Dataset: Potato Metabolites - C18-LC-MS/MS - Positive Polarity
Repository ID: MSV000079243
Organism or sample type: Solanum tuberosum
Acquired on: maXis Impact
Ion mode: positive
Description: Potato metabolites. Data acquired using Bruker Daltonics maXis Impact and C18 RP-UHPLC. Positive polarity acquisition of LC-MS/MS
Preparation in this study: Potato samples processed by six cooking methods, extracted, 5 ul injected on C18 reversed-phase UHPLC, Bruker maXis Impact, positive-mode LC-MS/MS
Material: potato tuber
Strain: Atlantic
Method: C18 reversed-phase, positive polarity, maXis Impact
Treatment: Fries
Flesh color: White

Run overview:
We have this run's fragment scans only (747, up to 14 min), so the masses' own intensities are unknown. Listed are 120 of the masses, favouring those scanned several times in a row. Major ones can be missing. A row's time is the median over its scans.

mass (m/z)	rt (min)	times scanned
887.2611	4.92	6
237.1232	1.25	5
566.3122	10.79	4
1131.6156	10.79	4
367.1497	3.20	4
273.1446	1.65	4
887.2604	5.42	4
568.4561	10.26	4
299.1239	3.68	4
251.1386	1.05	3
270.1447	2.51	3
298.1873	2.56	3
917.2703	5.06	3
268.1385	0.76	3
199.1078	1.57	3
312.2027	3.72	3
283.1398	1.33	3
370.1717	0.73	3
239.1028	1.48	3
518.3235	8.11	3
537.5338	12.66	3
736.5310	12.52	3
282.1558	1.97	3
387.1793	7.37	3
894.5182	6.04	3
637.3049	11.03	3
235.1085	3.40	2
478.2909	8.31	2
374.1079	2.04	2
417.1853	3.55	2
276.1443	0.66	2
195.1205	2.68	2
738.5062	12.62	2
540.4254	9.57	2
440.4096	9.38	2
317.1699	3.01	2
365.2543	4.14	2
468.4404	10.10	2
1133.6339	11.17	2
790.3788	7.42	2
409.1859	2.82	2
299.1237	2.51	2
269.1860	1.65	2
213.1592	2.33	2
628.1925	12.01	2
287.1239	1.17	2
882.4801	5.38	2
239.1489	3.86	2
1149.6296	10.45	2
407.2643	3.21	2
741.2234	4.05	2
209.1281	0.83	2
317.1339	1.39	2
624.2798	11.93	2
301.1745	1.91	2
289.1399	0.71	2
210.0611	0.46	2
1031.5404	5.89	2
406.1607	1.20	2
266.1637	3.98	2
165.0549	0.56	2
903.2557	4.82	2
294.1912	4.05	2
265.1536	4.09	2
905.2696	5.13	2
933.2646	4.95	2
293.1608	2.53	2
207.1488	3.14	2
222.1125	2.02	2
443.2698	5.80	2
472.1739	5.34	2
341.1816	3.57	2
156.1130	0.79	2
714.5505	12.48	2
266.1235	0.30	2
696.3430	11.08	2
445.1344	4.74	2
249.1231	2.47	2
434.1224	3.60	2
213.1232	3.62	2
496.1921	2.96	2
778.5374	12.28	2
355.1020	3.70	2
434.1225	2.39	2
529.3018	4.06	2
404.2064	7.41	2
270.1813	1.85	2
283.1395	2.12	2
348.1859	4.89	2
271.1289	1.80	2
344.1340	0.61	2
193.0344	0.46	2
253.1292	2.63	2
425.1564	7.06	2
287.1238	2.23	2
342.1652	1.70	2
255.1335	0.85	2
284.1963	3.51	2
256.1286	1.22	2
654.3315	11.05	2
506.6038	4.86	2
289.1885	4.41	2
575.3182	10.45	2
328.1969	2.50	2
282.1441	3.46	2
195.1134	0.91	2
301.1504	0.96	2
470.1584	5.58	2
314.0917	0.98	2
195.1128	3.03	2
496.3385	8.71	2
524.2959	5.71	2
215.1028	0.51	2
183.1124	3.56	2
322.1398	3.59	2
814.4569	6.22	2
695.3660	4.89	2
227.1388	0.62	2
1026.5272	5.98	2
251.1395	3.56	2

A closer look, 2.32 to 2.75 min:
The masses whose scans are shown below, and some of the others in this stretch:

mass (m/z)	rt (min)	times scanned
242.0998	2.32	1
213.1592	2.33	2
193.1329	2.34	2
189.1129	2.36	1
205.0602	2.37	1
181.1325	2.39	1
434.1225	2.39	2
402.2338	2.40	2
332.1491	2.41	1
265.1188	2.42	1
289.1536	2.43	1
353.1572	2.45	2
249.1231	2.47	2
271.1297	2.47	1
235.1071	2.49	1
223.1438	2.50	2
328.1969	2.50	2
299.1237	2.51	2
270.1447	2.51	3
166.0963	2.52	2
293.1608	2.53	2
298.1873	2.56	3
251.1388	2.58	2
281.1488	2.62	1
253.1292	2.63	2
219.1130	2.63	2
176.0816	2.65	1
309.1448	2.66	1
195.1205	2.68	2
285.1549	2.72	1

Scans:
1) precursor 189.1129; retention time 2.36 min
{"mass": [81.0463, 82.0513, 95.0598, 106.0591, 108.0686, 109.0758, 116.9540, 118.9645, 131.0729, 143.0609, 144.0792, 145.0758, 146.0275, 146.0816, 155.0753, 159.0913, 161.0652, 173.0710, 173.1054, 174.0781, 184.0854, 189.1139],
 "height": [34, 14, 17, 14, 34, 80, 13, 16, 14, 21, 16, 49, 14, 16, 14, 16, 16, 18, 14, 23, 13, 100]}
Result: Fragments with one fitting formula: 159.0913 C10H11N2+, 145.0758 C9H9N2+, 109.0758 C6H9N2+. Possible markers: 159.0913 (tryptophan immonium). Candidate ion formulas, none certain: C10H13N4+, score 0.34.

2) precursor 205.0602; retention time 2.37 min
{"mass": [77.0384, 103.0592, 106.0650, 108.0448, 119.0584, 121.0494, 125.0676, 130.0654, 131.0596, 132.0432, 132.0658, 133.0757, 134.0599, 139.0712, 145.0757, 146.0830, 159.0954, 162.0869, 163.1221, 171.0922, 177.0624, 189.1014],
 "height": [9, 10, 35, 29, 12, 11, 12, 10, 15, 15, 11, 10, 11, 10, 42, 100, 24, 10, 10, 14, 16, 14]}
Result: Neutral losses: C2H2O3 to 131.0596. Fragments with one fitting formula: 145.0757 C9H9N2+, 133.0757 C8H9N2+, 132.0658 C5H10NO3+, 130.0654 C9H8N+, 106.0650 C7H8N+, 77.0384 C6H5+.

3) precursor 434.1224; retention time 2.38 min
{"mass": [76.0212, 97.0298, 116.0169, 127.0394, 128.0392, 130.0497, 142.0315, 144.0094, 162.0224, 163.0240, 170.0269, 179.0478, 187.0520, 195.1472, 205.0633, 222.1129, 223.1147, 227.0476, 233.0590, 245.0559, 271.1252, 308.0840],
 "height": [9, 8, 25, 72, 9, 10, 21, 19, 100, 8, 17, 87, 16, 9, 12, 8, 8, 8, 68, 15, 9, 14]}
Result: Likely formula C16H23N3O9S ([M+H]+, ion C16H24N3O9S+). Class: Carboxylic acids and derivatives.
Peaks:
  76.0212: C2H6NS+
  116.0169: C4H6NOS+
  127.0394: C6H7O3+
  130.0497: C5H8NO3+
  142.0315: C6H8NOS+
  162.0224: C5H8NO3S+
  170.0269: C7H8NO2S+
  222.1129: C12H16NO3+
  223.1147: C13H19OS+
  227.0476: C9H11N2O3S+

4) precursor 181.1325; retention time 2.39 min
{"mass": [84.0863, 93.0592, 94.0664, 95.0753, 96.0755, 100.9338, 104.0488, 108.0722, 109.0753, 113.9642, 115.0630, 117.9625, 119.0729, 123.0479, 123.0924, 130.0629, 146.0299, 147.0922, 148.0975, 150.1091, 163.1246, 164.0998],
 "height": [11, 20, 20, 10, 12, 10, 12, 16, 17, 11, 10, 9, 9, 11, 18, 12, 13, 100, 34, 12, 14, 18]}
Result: Ion formula C10H17N2O+; adduct and structure open. A better scan would help confirm this.

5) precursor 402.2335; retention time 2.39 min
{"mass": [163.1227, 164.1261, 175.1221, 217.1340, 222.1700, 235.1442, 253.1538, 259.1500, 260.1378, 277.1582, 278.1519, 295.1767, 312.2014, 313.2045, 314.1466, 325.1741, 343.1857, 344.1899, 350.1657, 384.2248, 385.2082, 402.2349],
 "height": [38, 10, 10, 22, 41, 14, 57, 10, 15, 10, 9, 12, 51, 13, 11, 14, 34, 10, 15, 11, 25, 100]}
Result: Likely formula C17H31N5O6 ([M+H]+, ion C17H32N5O6+).
Peaks:
  163.1227: C10H15N2+
  175.1221: C11H15N2+
  217.1340: C13H17N2O+
  235.1442: C13H19N2O2+
  253.1538: C13H21N2O3+
  260.1378: C14H18N3O2+
  295.1767: C14H23N4O3+
  312.2014: C14H26N5O3+
  314.1466: C12H20N5O5+
  343.1857: C16H27N2O6+
  384.2248: C17H30N5O5+
  385.2082: C17H29N4O6+
  402.2349: C17H32N5O6+ (precursor)

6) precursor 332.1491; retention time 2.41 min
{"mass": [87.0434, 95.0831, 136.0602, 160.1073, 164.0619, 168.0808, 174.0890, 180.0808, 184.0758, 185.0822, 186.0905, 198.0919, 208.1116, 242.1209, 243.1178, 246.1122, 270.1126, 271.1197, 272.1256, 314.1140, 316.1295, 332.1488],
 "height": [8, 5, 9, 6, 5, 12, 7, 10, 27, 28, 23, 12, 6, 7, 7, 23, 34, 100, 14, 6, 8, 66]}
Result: Ion formula C18H22NO5+; adduct and structure open.
Peaks:
  87.0434: C4H7O2+
  136.0602: C4H10NO4+
  168.0808: C12H10N+
  180.0808: C13H10N+
  184.0758: C12H10NO+
  185.0822: C9H13O4+
  186.0905: C12H12NO+
  198.0919: C13H12NO+
  208.1116: C15H14N+
  246.1122: C14H16NO3+
  270.1126: C16H16NO3+
  271.1197: C16H17NO3+•
  332.1488: C18H22NO5+ (precursor)

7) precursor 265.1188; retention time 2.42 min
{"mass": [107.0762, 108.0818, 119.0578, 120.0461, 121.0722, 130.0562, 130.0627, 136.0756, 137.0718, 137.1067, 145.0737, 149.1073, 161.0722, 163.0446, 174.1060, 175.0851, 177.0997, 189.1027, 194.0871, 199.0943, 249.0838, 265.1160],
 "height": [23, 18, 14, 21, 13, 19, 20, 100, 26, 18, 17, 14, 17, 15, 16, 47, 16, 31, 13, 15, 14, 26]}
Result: Likely formula C13H16N2O4 ([M+H]+, ion C13H17N2O4+).
Peaks:
  108.0818: C7H10N+
  136.0756: C8H10NO+
  137.0718: C7H9N2O+
  137.1067: C8H13N2+
  149.1073: C9H13N2+
  161.0722: C9H9N2O+
  189.1027: C11H13N2O+
  265.1160: C13H17N2O4+ (precursor)

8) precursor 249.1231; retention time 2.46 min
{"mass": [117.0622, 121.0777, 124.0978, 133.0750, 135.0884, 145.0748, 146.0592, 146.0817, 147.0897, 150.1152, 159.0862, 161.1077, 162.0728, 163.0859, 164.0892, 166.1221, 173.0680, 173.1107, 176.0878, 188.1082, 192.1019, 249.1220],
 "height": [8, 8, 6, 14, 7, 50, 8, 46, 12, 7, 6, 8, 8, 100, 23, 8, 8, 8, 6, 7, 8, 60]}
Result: Likely formula C13H16N2O3 ([M+H]+, ion C13H17N2O3+).
Peaks:
  133.0750: C8H9N2+
  145.0748: C9H9N2+
  146.0592: C9H8NO+
  146.0817: C6H12NO3+
  161.1077: C10H13N2+
  163.0859: C9H11N2O+
  166.1221: C10H16NO+
  188.1082: C12H14NO+
  192.1019: C11H14NO2+
  249.1220: C13H17N2O3+ (precursor)

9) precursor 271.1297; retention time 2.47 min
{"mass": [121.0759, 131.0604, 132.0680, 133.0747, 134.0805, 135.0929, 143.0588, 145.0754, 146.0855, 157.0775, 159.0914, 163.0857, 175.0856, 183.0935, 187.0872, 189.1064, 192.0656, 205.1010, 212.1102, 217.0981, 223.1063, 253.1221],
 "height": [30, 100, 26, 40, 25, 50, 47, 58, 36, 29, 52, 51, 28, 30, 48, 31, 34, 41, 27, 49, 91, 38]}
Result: [M+H]+ of C12H18N2O5; a weak lead is OCC(O)C=Cc1cnc(CC(O)C(O)CO)cn1 or something close to it.
Peaks:
  121.0759: C7H9N2+
  131.0604: C8H7N2+
  132.0680: C8H8N2+•
  134.0805: C5H12NO3+
  145.0754: C9H9N2+
  159.0914: C10H11N2+
  163.0857: C9H11N2O+
  175.0856: C10H11N2O+
  187.0872: C11H11N2O+
  192.0656: C10H10NO3+
  217.0981: C12H13N2O2+
  223.1063: C11H15N2O3+
Chance of each structure for C12H18N2O5 [M+H]+:
  OCC(O)C=Cc1cnc(CC(O)C(O)CO)cn1 21%
  something else 79%

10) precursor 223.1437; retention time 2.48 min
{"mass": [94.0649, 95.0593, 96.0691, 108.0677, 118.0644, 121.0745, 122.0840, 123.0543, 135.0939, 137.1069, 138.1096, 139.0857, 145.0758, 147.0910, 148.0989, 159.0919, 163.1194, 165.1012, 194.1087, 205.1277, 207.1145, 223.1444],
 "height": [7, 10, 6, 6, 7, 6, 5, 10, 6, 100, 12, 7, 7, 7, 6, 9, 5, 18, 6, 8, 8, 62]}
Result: Tentative composition C12H19N2O2+.
Peaks:
  94.0649: C6H8N+
  95.0593: C5H7N2+
  118.0644: C8H8N+
  123.0543: C6H7N2O+
  137.1069: C8H13N2+
  139.0857: C7H11N2O+
  145.0758: C9H9N2+
  147.0910: C9H11N2+
  159.0919: C10H11N2+
  165.1012: C9H13N2O+
  223.1444: C12H19N2O2+ (precursor)

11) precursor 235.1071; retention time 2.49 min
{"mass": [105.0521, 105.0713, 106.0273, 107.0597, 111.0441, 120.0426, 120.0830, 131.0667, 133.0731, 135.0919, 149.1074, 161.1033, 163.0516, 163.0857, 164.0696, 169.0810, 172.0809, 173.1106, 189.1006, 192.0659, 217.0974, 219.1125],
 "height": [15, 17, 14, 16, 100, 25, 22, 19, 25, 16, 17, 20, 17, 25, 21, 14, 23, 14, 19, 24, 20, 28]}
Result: Ion formula C12H15N2O3+; adduct and structure open. A better scan would help confirm this.

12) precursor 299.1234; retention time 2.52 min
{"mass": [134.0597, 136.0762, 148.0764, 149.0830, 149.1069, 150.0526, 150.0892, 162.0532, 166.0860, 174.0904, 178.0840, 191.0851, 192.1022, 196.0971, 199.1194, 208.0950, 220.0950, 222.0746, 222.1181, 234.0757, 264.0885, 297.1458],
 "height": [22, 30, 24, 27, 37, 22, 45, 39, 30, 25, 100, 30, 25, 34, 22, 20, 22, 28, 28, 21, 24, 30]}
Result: Tentative composition C13H19N2O6+.
Peaks:
  134.0597: C8H8NO+
  136.0762: C8H10NO+
  148.0764: C9H10NO+
  149.0830: C9H11NO+•
  149.1069: C9H13N2+
  166.0860: C9H12NO2+
  174.0904: C11H12NO+
  192.1022: C11H14NO2+
  196.0971: C10H14NO3+
  222.0746: C11H12NO4+
  234.0757: C12H12NO4+
  264.0885: C13H14NO5+

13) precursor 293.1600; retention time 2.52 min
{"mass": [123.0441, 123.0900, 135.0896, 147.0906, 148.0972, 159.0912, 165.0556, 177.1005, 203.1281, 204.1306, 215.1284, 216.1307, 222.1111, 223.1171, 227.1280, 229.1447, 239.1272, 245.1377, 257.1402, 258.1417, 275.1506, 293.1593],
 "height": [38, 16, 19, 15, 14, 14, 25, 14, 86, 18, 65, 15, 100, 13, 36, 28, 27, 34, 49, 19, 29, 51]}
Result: Neutral losses: H2O to 275.1506, 2 H2O to 257.1402, 3 H2O to 239.1272, CH2O2 + H2O to 229.1447. Candidate ion formulas, none certain: C13H25O7+, score 0.82; C14H21N4O3+, score 0.17. The first would be C13H24O7 as [M+H]+. Under C13H25O7+: peaks explained: 275.1506 C13H23O6+, 257.1402 C13H21O5+, 245.1377 C12H21O5+, 239.1272 C13H19O4+, 229.1447 C12H21O4+, 227.1280 C12H19O4+, 215.1284 C11H19O4+, 203.1281 C10H19O4+, 123.0441 C7H7O2+.

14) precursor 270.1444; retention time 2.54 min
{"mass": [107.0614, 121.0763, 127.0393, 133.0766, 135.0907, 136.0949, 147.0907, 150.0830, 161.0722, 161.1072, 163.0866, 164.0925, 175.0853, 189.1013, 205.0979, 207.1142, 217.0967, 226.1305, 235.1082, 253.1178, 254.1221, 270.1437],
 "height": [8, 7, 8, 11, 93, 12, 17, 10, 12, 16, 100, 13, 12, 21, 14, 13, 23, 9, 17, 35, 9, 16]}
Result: Likely formula C12H19N3O4 ([M+H]+, ion C12H20N3O4+).
Peaks:
  107.0614: C6H7N2+
  121.0763: C7H9N2+
  127.0393: C6H7O3+
  133.0766: C8H9N2+
  135.0907: C8H11N2+
  147.0907: C9H11N2+
  161.1072: C10H13N2+
  163.0866: C9H11N2O+
  175.0853: C10H11N2O+
  189.1013: C11H13N2O+
  205.0979: C11H13N2O2+
  207.1142: C11H15N2O2+
  217.0967: C12H13N2O2+
  235.1082: C12H15N2O3+
  253.1178: C12H17N2O4+
  270.1437: C12H20N3O4+ (precursor)

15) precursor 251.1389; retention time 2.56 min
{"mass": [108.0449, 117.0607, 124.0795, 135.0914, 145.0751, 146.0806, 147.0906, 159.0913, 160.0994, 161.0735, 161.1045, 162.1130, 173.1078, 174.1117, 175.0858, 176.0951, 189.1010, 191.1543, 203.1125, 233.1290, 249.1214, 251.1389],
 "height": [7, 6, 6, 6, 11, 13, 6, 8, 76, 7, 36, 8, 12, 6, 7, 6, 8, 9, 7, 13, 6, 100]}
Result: Likely formula C13H18N2O3 ([M+H]+, ion C13H19N2O3+).
Peaks:
  108.0449: C6H6NO+
  135.0914: C8H11N2+
  145.0751: C9H9N2+
  146.0806: C6H12NO3+
  147.0906: C9H11N2+
  159.0913: C10H11N2+
  160.0994: C10H12N2+•
  162.1130: C7H16NO3+
  173.1078: C11H13N2+
  175.0858: C10H11N2O+
  189.1010: C11H13N2O+
  233.1290: C13H17N2O2+
  251.1389: C13H19N2O3+ (precursor)

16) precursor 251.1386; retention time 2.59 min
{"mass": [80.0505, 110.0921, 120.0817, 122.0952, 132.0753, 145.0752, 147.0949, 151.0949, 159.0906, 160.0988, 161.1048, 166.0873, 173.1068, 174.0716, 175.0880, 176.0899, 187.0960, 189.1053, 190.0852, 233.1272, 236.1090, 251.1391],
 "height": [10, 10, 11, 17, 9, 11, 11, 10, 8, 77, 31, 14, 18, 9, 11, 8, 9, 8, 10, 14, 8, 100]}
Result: Likely formula C13H18N2O3 ([M+H]+, ion C13H19N2O3+).
Peaks:
  80.0505: C5H6N+
  120.0817: C8H10N+
  122.0952: C8H12N+
  145.0752: C9H9N2+
  159.0906: C10H11N2+
  160.0988: C10H12N2+•
  166.0873: C9H12NO2+
  173.1068: C11H13N2+
  190.0852: C11H12NO2+
  233.1272: C13H17N2O2+
  251.1391: C13H19N2O3+ (precursor)
Chance of each structure for C13H18N2O3 [M+H]+:
  Cc1cc(C)c(C(=O)O)c(N(CCO)C2CC2)n1 7%
  O=C(O)C(O)CN1CCN(c2ccccc2)CC1 (in silico) 3%
  something else 90%

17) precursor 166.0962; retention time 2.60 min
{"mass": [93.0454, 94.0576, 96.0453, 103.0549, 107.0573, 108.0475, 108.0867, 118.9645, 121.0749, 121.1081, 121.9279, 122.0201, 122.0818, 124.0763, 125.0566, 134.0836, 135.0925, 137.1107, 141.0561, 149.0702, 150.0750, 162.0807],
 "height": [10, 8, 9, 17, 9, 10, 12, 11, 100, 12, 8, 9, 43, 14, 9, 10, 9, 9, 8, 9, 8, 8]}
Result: Tentative composition C8H12N3O+. A better scan would help confirm this.
Peaks:
  93.0454: C5H5N2+
  96.0453: C5H6NO+
  121.0749: C7H9N2+
  124.0763: C7H10NO+
  149.0702: C8H9N2O+

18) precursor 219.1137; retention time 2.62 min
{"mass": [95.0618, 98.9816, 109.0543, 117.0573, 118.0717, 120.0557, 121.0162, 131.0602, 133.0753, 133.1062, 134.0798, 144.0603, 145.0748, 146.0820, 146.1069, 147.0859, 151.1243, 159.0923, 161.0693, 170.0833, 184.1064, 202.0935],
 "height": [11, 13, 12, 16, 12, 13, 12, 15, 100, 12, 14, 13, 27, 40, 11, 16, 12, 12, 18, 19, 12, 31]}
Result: Tentative composition C12H15N2O2+.

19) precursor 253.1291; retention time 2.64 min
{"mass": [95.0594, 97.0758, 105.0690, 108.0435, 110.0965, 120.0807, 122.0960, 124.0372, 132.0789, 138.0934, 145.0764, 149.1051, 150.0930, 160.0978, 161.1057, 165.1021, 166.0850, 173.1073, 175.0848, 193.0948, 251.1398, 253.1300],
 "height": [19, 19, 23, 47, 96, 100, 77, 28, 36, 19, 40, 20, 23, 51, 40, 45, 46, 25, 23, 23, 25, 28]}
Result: Likely formula C11H16N4O3 ([M+H]+, ion C11H17N4O3+). A better scan would help confirm this.
Peaks:
  95.0594: C5H7N2+
  97.0758: C5H9N2+
  105.0690: C8H9+
  108.0435: C6H6NO+
  110.0965: C7H12N+
  120.0807: C8H10N+
  122.0960: C8H12N+
  124.0372: C4H4N4O+•
  145.0764: C9H9N2+
  160.0978: C7H14NO3+
  165.1021: C9H13N2O+
  253.1300: C11H17N4O3+ (precursor)

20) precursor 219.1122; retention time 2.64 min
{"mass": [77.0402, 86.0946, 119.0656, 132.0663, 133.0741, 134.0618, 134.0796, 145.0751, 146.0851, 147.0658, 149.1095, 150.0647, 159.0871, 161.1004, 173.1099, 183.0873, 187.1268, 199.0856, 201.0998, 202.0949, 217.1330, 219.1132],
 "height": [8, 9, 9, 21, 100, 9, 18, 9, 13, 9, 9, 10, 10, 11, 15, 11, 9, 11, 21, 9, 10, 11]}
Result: Likely formula C12H14N2O2 ([M+H]+, ion C12H15N2O2+). Much of the strong signal is not assigned to this ion.

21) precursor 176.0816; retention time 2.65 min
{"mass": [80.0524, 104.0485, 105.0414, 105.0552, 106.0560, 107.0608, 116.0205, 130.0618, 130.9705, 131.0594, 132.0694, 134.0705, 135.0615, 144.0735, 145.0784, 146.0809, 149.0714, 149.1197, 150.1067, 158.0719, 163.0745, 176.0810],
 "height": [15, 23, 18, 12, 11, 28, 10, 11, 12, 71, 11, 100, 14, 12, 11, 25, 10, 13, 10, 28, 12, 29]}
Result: Likely formula C9H9N3O ([M+H]+, ion C9H10N3O+).
Peaks:
  104.0485: C7H6N+
  107.0608: C6H7N2+
  131.0594: C8H7N2+
  132.0694: C8H8N2+•
  134.0705: C7H8N3+
  149.0714: C8H9N2O+
  158.0719: C9H8N3+
  163.0745: C8H9N3O+•
  176.0810: C9H10N3O+ (precursor)

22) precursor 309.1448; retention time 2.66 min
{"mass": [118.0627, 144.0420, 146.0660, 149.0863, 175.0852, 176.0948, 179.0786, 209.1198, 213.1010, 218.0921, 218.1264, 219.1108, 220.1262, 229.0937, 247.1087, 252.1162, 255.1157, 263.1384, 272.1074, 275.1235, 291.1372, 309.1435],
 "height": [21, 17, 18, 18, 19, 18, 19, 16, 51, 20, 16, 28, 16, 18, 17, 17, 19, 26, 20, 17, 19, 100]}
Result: Tentative composition C15H21N2O5+.
Peaks:
  176.0948: C10H12N2O+•
  213.1010: C13H13N2O+
  218.0921: C13H14O3+•
  229.0937: C10H15NO5+•
  247.1087: C13H15N2O3+
  263.1384: C14H19N2O3+
  309.1435: C15H21N2O5+ (precursor)

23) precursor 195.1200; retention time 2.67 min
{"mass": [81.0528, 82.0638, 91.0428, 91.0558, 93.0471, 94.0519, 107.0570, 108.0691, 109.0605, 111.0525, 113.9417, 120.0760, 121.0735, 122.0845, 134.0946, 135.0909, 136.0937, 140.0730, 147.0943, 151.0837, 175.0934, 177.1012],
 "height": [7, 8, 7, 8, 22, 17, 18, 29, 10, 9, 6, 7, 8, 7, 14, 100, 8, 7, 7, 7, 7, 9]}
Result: Not annotated.

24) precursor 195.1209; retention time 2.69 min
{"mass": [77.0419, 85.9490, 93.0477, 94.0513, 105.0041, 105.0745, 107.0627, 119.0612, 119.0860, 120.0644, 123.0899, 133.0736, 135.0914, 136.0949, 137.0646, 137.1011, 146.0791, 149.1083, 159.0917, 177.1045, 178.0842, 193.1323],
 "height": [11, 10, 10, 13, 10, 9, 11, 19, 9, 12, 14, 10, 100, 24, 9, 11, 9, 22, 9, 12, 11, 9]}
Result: Fragments with one fitting formula: 120.0644 C4H10NO3+, 119.0860 C9H11+.

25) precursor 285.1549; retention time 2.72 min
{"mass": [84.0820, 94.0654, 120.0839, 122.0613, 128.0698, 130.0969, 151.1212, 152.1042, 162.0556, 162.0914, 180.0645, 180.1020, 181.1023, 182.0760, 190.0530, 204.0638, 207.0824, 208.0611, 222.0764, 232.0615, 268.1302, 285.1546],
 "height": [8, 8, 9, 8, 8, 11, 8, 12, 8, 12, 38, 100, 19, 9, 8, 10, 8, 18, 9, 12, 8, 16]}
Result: Fragments with one fitting formula: 130.0969 C5H12N3O+, 122.0613 C7H8NO+, 94.0654 C6H8N+, 84.0820 C5H10N+.

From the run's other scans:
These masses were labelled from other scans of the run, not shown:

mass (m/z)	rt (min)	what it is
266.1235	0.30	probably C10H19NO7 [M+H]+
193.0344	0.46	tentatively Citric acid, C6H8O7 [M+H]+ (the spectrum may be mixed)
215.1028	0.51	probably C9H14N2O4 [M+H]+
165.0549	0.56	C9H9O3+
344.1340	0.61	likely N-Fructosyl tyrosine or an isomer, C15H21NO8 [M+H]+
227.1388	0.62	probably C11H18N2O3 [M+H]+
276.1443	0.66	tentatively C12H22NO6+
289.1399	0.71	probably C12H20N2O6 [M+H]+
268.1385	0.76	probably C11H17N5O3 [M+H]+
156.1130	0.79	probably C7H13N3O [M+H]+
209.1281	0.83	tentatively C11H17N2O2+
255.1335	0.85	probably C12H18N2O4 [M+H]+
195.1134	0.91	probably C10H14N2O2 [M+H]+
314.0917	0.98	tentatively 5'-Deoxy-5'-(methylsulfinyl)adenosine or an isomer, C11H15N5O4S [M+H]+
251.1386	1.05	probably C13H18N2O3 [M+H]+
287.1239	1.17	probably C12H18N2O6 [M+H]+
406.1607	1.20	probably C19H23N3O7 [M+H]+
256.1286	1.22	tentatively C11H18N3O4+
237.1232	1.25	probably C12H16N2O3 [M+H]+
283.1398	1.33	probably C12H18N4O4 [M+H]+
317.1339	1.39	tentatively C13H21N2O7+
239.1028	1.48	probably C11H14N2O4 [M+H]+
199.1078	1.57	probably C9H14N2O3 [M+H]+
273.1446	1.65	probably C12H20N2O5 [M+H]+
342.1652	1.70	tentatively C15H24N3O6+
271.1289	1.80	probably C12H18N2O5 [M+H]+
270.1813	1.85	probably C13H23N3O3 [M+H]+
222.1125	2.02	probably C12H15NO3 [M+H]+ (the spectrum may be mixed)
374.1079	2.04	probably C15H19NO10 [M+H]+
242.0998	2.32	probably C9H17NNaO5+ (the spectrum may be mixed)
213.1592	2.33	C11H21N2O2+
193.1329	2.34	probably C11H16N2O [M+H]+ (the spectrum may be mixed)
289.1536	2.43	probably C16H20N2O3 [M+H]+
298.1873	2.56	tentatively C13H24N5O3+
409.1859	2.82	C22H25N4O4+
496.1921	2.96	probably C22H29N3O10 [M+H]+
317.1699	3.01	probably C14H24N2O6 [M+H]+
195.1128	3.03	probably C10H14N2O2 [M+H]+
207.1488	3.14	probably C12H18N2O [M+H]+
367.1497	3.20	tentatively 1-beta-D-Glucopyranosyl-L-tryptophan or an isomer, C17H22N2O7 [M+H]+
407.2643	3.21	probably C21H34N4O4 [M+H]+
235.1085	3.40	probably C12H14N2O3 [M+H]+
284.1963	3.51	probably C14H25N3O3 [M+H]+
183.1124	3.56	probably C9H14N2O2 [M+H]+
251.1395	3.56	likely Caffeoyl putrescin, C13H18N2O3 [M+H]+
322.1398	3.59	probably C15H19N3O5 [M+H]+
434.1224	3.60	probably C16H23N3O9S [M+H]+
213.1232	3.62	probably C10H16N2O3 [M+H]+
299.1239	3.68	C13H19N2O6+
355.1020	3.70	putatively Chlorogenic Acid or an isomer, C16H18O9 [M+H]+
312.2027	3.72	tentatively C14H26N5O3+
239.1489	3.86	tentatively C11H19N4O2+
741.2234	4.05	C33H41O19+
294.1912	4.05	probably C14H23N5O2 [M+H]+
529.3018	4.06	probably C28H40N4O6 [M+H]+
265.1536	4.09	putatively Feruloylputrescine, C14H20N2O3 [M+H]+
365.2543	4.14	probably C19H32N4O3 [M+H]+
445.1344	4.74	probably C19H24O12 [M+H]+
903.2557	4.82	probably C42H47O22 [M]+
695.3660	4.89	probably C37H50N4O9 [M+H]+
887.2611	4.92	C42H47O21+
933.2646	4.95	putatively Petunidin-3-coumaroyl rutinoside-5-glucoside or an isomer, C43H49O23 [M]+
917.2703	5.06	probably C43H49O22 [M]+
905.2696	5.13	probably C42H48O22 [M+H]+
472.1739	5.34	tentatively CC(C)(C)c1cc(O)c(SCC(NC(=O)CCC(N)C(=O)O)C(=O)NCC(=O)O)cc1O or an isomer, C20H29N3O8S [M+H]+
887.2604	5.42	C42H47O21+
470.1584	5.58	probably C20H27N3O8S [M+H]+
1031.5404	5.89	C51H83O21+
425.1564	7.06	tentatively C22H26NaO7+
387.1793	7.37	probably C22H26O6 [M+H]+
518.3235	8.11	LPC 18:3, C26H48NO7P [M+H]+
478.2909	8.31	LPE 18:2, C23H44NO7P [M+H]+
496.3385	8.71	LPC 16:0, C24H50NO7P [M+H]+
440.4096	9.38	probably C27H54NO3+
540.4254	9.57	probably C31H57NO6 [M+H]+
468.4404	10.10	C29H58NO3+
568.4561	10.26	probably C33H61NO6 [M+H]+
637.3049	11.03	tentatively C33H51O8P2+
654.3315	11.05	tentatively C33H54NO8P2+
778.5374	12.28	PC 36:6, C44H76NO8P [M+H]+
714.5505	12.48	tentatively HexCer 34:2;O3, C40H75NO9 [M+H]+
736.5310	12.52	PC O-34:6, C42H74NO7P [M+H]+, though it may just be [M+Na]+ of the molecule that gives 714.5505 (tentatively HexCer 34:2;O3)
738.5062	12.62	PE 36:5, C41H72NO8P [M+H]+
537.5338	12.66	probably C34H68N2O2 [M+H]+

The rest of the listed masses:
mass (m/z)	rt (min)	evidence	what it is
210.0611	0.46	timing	probably [M+NH4]+ of the molecule that gives 193.0344 (tentatively Citric acid)
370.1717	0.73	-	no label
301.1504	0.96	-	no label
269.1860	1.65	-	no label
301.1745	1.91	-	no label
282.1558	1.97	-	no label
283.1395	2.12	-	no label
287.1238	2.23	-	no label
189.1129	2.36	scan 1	no label
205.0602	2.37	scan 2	no label
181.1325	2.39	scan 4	probably C10H17N2O+
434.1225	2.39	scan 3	probably C16H23N3O9S [M+H]+
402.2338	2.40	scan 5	probably C17H31N5O6 [M+H]+
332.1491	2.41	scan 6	C18H22NO5+
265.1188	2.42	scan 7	probably C13H16N2O4 [M+H]+
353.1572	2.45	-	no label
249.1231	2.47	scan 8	probably C13H16N2O3 [M+H]+
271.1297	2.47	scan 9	tentatively OCC(O)C=Cc1cnc(CC(O)C(O)CO)cn1 or an isomer, C12H18N2O5 [M+H]+
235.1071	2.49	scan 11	probably C12H15N2O3+
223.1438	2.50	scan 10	tentatively C12H19N2O2+
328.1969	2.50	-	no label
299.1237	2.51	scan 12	tentatively C13H19N2O6+
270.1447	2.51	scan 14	probably C12H19N3O4 [M+H]+
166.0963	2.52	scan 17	tentatively C8H12N3O+
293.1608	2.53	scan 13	no label
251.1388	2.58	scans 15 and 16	probably C13H18N2O3 [M+H]+
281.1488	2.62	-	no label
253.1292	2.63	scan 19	probably C11H16N4O3 [M+H]+
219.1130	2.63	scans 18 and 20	probably C12H14N2O2 [M+H]+ (the spectrum may be mixed)
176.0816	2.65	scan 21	probably C9H9N3O [M+H]+
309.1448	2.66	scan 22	tentatively C15H21N2O5+
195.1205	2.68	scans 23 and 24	no label
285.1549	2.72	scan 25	no label
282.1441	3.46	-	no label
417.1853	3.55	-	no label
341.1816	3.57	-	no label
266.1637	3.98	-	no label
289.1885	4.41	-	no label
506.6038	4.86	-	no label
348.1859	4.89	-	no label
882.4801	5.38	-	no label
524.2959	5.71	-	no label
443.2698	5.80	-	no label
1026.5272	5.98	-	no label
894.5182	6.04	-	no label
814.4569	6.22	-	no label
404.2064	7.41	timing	probably [M+NH4]+ of the molecule that gives 387.1793 (C22H26O6)
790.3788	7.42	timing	probably [2M+NH4]+ of the molecule that gives 387.1793 (C22H26O6)
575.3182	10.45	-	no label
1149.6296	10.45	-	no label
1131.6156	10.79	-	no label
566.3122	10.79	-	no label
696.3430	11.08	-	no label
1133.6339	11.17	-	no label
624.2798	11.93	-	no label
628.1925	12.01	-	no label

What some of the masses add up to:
- At 0.46 min, 2 masses probably come from one molecule, tentatively Citric acid (C6H8O7): 193.0344 [M+H]+ and 210.0611 [M+NH4]+.
- At 7.37 min, 3 masses probably come from one molecule, C22H26O6: 387.1793 [M+H]+, 404.2064 [M+NH4]+ and 790.3788 [2M+NH4]+.